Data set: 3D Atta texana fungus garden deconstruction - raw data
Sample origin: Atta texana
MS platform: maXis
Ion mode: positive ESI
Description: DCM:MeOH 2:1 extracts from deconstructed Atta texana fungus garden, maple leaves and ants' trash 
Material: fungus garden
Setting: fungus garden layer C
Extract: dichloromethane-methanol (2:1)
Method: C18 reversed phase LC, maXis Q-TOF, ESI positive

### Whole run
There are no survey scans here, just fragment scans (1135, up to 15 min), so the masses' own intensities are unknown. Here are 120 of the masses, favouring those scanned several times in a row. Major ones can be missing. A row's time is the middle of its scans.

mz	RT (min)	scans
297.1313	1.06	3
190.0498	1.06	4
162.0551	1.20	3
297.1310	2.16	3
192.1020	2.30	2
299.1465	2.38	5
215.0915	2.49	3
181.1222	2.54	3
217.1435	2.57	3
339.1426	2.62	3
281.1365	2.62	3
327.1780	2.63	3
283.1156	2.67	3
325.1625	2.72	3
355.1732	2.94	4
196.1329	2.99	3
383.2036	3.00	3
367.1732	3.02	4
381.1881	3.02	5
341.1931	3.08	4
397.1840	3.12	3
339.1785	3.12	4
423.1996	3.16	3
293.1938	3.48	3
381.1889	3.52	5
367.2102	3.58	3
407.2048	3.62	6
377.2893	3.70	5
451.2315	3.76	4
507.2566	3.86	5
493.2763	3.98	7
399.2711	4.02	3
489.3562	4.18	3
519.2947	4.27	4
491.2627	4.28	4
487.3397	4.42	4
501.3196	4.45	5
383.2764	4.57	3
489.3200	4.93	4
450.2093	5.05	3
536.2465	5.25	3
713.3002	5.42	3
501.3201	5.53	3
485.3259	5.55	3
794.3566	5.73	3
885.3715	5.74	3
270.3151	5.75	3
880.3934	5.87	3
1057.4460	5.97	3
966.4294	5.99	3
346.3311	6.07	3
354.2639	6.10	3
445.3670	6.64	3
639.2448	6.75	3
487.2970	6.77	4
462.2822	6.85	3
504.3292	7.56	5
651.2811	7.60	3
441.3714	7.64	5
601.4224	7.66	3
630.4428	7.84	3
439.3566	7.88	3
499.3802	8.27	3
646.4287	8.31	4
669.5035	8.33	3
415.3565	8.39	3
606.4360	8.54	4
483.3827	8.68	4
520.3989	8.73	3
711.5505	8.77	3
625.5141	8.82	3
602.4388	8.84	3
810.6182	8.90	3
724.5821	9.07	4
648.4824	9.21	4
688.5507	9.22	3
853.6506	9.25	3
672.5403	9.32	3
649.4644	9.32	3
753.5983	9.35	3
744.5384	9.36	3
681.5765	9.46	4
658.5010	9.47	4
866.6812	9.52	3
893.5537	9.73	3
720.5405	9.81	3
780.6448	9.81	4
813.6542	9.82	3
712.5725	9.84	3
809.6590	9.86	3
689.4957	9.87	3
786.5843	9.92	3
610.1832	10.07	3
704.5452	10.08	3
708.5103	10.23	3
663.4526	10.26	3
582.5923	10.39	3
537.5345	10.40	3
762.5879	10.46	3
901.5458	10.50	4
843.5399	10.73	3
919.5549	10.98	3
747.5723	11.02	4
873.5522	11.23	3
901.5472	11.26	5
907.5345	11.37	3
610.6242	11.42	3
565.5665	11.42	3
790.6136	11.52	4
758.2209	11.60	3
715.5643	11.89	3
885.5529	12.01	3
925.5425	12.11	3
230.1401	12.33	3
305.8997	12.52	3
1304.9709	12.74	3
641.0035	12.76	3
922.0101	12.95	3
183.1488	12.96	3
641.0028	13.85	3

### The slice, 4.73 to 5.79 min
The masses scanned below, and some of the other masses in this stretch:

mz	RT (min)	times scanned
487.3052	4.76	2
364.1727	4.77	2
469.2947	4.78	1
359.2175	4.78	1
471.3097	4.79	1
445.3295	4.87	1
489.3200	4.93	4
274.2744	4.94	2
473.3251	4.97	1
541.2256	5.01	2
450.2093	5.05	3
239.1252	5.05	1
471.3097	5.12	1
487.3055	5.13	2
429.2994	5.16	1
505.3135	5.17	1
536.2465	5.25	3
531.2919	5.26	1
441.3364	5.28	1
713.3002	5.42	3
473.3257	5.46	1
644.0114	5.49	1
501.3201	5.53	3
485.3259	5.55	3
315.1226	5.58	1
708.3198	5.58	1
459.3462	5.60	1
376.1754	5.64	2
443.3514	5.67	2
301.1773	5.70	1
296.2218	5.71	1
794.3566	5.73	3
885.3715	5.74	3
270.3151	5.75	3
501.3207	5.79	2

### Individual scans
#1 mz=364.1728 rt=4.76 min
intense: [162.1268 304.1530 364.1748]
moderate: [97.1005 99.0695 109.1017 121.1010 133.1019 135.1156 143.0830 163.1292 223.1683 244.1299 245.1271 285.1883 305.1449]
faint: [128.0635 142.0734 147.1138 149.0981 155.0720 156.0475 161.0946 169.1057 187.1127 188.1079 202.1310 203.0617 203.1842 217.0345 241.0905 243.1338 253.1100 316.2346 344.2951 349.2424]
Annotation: Best ion formula, uncertain: C17H27NNaO6+.
Annotated peaks:
97.1005: C7H13+
109.1017: C8H13+
121.1010: C9H13+
133.1019: C10H13+
162.1268: C11H16N+
223.1683: C14H23O2+
244.1299: C13H19NNaO2+
364.1748: C17H27NNaO6+ precursor

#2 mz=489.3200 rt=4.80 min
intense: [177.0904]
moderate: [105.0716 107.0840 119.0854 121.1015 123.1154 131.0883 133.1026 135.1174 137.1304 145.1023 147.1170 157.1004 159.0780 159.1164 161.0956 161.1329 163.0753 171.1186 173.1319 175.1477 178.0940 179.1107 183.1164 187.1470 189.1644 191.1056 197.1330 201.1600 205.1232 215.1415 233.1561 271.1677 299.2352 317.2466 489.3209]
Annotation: Best ion formula, uncertain: C29H45O6+. This scan alone may not settle the call.
Annotated peaks:
119.0854: C9H11+
121.1015: C9H13+
135.1174: C10H15+
147.1170: C11H15+
157.1004: C12H13+
159.1164: C12H15+
161.0956: C11H13O+
161.1329: C12H17+
163.0753: C10H11O2+
173.1319: C13H17+
175.1477: C13H19+
177.0904: C11H13O2+
183.1164: C14H15+
187.1470: C14H19+
189.1644: C14H21+
191.1056: C12H15O2+
197.1330: C15H17+
271.1677: C18H23O2+
299.2352: C21H31O+
317.2466: C21H33O2+
489.3209: C29H45O6+ precursor

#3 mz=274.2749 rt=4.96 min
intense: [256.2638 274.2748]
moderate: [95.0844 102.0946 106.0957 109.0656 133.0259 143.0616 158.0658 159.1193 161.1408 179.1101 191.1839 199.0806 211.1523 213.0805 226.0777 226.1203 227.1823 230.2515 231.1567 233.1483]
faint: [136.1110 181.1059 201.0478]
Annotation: The ion is C16H36NO2+. This scan alone may not settle the call.

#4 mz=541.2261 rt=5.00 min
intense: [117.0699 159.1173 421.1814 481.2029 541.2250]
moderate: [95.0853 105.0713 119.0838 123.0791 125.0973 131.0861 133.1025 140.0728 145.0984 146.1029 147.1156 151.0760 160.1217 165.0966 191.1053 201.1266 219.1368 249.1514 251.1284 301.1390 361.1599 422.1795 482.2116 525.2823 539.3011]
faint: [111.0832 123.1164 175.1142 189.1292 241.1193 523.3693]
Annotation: Best ion formula, uncertain: C24H38NaO12+. This scan alone may not settle the call.
Annotated peaks:
95.0853: C7H11+
117.0699: C9H9+
123.1164: C9H15+
131.0861: C10H11+
151.0760: C9H11O2+
159.1173: C12H15+
201.1266: C14H17O+
219.1368: C14H19O2+
241.1193: C14H18NaO2+
251.1284: C14H19O4+
421.1814: C20H30NaO8+
481.2029: C22H34NaO10+ (C2H4O2 lost)
482.2116: C22H35NaO10+•
541.2250: C24H38NaO12+ precursor

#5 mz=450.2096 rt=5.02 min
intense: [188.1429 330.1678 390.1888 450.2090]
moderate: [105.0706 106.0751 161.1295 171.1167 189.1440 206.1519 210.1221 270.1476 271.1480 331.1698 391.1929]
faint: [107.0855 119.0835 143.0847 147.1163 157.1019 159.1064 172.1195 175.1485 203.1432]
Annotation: Neutral losses: C2H4O2 to 390.1888, C6H12O6 to 270.1476. Low-mass fragments fit 171.1167 C13H15+, 105.0706 C8H9+.

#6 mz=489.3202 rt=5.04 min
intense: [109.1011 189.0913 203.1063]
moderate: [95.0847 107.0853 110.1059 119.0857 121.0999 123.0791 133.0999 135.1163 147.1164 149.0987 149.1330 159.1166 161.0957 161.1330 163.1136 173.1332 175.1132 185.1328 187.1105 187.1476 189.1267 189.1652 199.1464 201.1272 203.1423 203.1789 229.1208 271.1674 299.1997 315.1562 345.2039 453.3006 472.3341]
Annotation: Best ion formula, uncertain: C29H45O6+. This scan alone may not settle the call.
Chance of each structure for C29H44O6 [M+H]+:
0.11 CC(=O)OC1CC(=O)OC(C)(C)C2CCC3(C)C(CCC4C(C5(C)CCC(=O)O5)CCC43C)C12C
0.89 none of these
Annotated peaks:
95.0847: C7H11+
107.0853: C8H11+
109.1011: C8H13+
119.0857: C9H11+
135.1163: C10H15+
147.1164: C11H15+
149.1330: C11H17+
159.1166: C12H15+
161.0957: C11H13O+
161.1330: C12H17+
173.1332: C13H17+
185.1328: C14H17+
187.1476: C14H19+
189.0913: C12H13O2+
189.1267: C13H17O+
201.1272: C14H17O+
203.1063: C13H15O2+
203.1423: C14H19O+
203.1789: C15H23+
299.1997: C20H27O2+
345.2039: C21H29O4+
453.3006: C29H41O4+ (2 H2O lost)

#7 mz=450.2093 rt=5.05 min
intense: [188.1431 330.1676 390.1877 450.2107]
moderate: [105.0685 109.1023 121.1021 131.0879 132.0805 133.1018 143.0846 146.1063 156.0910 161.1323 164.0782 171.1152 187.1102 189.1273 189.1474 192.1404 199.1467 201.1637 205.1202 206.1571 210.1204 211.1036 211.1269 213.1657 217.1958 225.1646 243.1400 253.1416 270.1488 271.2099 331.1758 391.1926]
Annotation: Best ion formula, uncertain: C21H33NNaO8+.
Annotated peaks:
121.1021: C9H13+
132.0805: C9H10N+
133.1018: C10H13+
143.0846: C11H11+
161.1323: C12H17+
188.1431: C13H18N+
189.1273: C13H17O+
201.1637: C15H21+
205.1202: C11H18NaO2+
217.1958: C16H25+
225.1646: C17H21+
253.1416: C12H22NaO4+
330.1676: C17H25NNaO4+
331.1758: C16H27O7+
390.1877: C19H29NNaO6+ (C2H4O2 lost)
450.2107: C21H33NNaO8+ precursor

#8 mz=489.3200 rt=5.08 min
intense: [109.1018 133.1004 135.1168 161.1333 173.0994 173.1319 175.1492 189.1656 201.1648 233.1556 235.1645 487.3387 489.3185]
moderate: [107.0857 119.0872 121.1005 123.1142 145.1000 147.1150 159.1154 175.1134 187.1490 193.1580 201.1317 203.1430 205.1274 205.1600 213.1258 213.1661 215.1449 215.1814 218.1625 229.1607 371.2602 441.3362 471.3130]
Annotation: Best ion formula, uncertain: C29H45O6+.

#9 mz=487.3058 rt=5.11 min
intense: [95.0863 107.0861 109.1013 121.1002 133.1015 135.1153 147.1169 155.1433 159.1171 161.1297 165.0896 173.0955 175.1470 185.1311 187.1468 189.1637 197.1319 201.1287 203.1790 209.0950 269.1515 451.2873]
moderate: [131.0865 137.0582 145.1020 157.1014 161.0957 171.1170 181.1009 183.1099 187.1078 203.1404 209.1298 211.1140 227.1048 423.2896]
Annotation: Best ion formula, uncertain: C29H43O6+. This scan alone may not settle the call.
Annotated peaks:
95.0863: C7H11+
107.0861: C8H11+
109.1013: C8H13+
121.1002: C9H13+
133.1015: C10H13+
145.1020: C11H13+
147.1169: C11H15+
155.1433: C10H19O+
157.1014: C12H13+
159.1171: C12H15+
161.0957: C11H13O+
171.1170: C13H15+
173.0955: C12H13O+
175.1470: C13H19+
181.1009: C14H13+
189.1637: C14H21+
197.1319: C15H17+
203.1790: C15H23+
209.0950: C15H13O+
423.2896: C28H39O3+ (CH2O2 + H2O lost)

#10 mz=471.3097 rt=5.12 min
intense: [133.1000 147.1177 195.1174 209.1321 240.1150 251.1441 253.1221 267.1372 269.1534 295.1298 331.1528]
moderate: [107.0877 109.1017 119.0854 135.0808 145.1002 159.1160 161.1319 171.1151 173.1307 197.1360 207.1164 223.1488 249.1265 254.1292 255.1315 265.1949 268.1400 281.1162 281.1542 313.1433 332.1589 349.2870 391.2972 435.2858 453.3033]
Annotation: The ion is C29H43O5+. This scan alone may not settle the call.
Chance of each structure for C29H42O5 [M+H]+:
0.17 C=C1CCC23CCC4(C)C5(C)CCC6C(C)(CO)C(O)CCC6(C)C5C5OC5C4(OC2=O)C3C1
0.83 none of these
Annotated peaks:
109.1017: C8H13+
119.0854: C9H11+
135.0808: C9H11O+
145.1002: C11H13+
147.1177: C11H15+
159.1160: C12H15+
161.1319: C12H17+
195.1174: C15H15+
207.1164: C16H15+
209.1321: C16H17+
223.1488: C17H19+
240.1150: C16H16O2+•
249.1265: C18H17O+
251.1441: C18H19O+
253.1221: C17H17O2+
254.1292: C17H18O2+•
265.1949: C20H25+
267.1372: C18H19O2+
269.1534: C18H21O2+
281.1542: C19H21O2+
313.1433: C19H21O4+
331.1528: C19H23O5+
349.2870: C26H37+
391.2972: C28H39O+ (CH4O4 lost)

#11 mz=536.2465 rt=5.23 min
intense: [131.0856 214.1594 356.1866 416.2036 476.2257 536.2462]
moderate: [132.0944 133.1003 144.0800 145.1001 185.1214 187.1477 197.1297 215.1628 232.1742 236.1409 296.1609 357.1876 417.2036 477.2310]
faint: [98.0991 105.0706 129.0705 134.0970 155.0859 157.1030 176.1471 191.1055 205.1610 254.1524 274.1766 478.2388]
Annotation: Neutral losses: C2H4O2 to 476.2257. Low-mass fragments fit 144.0800 C10H10N+, 133.1003 C10H13+, 131.0856 C10H11+.

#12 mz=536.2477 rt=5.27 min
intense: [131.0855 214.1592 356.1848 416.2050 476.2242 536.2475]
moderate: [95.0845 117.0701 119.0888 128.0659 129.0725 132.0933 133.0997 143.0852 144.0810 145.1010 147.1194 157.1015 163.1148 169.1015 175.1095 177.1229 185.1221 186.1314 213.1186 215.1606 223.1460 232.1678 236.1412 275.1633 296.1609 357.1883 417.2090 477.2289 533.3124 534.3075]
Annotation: Neutral losses: C6H12O6 to 356.1848. Low-mass fragments fit 169.1015 C13H13+, 157.1015 C12H13+, 145.1010 C11H13+, 144.0810 C10H10N+, 143.0852 C11H11+, 131.0855 C10H11+, 117.0701 C9H9+.

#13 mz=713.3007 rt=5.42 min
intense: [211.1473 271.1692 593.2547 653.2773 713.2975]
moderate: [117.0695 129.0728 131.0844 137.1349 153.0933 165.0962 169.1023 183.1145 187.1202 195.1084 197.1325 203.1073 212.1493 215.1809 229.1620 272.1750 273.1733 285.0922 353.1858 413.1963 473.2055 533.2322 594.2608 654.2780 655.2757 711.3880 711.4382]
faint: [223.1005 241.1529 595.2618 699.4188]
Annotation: Best ion formula, uncertain: C32H50NaO16+. This scan alone may not settle the call.
Annotated peaks:
117.0695: C9H9+
131.0844: C10H11+
197.1325: C15H17+
203.1073: C13H15O2+
211.1473: C16H19+
271.1692: C18H23O2+
285.0922: C20H13O2+
593.2547: C28H42NaO12+
653.2773: C30H46NaO14+ (C2H4O2 lost)
713.2975: C32H50NaO16+ precursor

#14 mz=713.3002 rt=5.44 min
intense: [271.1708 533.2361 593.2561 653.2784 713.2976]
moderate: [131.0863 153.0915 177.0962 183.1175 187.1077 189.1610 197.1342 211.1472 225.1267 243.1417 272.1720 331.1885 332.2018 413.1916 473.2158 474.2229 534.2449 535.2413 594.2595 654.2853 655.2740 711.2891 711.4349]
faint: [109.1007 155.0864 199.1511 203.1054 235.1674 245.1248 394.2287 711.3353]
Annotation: Best ion formula, uncertain: C32H50NaO16+. This scan alone may not settle the call.
Annotated peaks:
109.1007: C8H13+
131.0863: C10H11+
153.0915: C9H13O2+
183.1175: C14H15+
203.1054: C13H15O2+
211.1472: C16H19+
225.1267: C16H17O+
235.1674: C13H24NaO2+
413.1916: C22H30NaO6+
473.2158: C24H34NaO8+
533.2361: C26H38NaO10+
534.2449: C26H39NaO10+•
653.2784: C30H46NaO14+ (C2H4O2 lost)
713.2976: C32H50NaO16+ precursor

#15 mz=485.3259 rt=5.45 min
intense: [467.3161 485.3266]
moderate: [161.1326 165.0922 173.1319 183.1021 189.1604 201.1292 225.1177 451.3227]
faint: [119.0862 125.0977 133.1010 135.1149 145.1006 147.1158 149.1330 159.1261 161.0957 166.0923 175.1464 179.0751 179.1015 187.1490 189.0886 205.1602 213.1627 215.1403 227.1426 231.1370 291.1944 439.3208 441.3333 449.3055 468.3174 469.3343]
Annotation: The ion is C30H45O5+.

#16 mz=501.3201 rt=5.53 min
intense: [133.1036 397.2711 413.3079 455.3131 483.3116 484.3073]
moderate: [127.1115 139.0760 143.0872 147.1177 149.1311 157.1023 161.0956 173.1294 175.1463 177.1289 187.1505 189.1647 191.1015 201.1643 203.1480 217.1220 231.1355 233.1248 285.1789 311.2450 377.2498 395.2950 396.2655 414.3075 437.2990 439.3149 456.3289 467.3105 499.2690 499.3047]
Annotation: The ion is C30H45O6+.

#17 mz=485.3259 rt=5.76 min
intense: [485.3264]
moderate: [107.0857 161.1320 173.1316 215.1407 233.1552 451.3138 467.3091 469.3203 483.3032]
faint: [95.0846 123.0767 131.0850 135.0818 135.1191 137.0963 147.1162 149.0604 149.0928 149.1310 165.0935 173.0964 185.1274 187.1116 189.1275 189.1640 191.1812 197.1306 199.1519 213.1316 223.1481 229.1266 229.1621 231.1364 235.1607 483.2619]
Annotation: Best ion formula, uncertain: C30H45O5+.

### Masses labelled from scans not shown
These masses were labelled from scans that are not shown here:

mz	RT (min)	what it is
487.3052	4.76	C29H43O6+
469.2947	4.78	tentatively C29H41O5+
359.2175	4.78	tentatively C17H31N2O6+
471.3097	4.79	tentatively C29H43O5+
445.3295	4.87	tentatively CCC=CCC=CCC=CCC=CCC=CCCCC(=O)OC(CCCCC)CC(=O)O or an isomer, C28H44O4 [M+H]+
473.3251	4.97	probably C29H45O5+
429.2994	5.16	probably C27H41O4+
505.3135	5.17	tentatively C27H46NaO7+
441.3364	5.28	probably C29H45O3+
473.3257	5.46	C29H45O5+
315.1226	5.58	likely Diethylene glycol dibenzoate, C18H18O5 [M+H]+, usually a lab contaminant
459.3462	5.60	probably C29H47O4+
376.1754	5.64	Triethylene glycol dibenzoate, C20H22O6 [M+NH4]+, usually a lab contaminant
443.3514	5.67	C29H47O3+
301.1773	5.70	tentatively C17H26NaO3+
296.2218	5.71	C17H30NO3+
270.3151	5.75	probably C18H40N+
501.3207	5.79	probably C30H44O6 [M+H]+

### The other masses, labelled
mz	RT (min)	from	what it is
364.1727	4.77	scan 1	tentatively C17H27NNaO6+
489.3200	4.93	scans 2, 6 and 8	tentatively C29H45O6+
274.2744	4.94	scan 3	probably C16H36NO2+
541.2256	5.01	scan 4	tentatively C24H38NaO12+
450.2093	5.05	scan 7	tentatively C21H33NNaO8+
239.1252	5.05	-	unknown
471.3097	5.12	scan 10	probably C29H43O5+
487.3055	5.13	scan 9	tentatively C29H43O6+
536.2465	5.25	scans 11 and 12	unknown
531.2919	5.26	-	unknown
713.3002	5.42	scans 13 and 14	tentatively C32H50NaO16+
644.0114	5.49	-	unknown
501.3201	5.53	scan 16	probably C30H45O6+
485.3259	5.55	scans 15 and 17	probably C30H45O5+
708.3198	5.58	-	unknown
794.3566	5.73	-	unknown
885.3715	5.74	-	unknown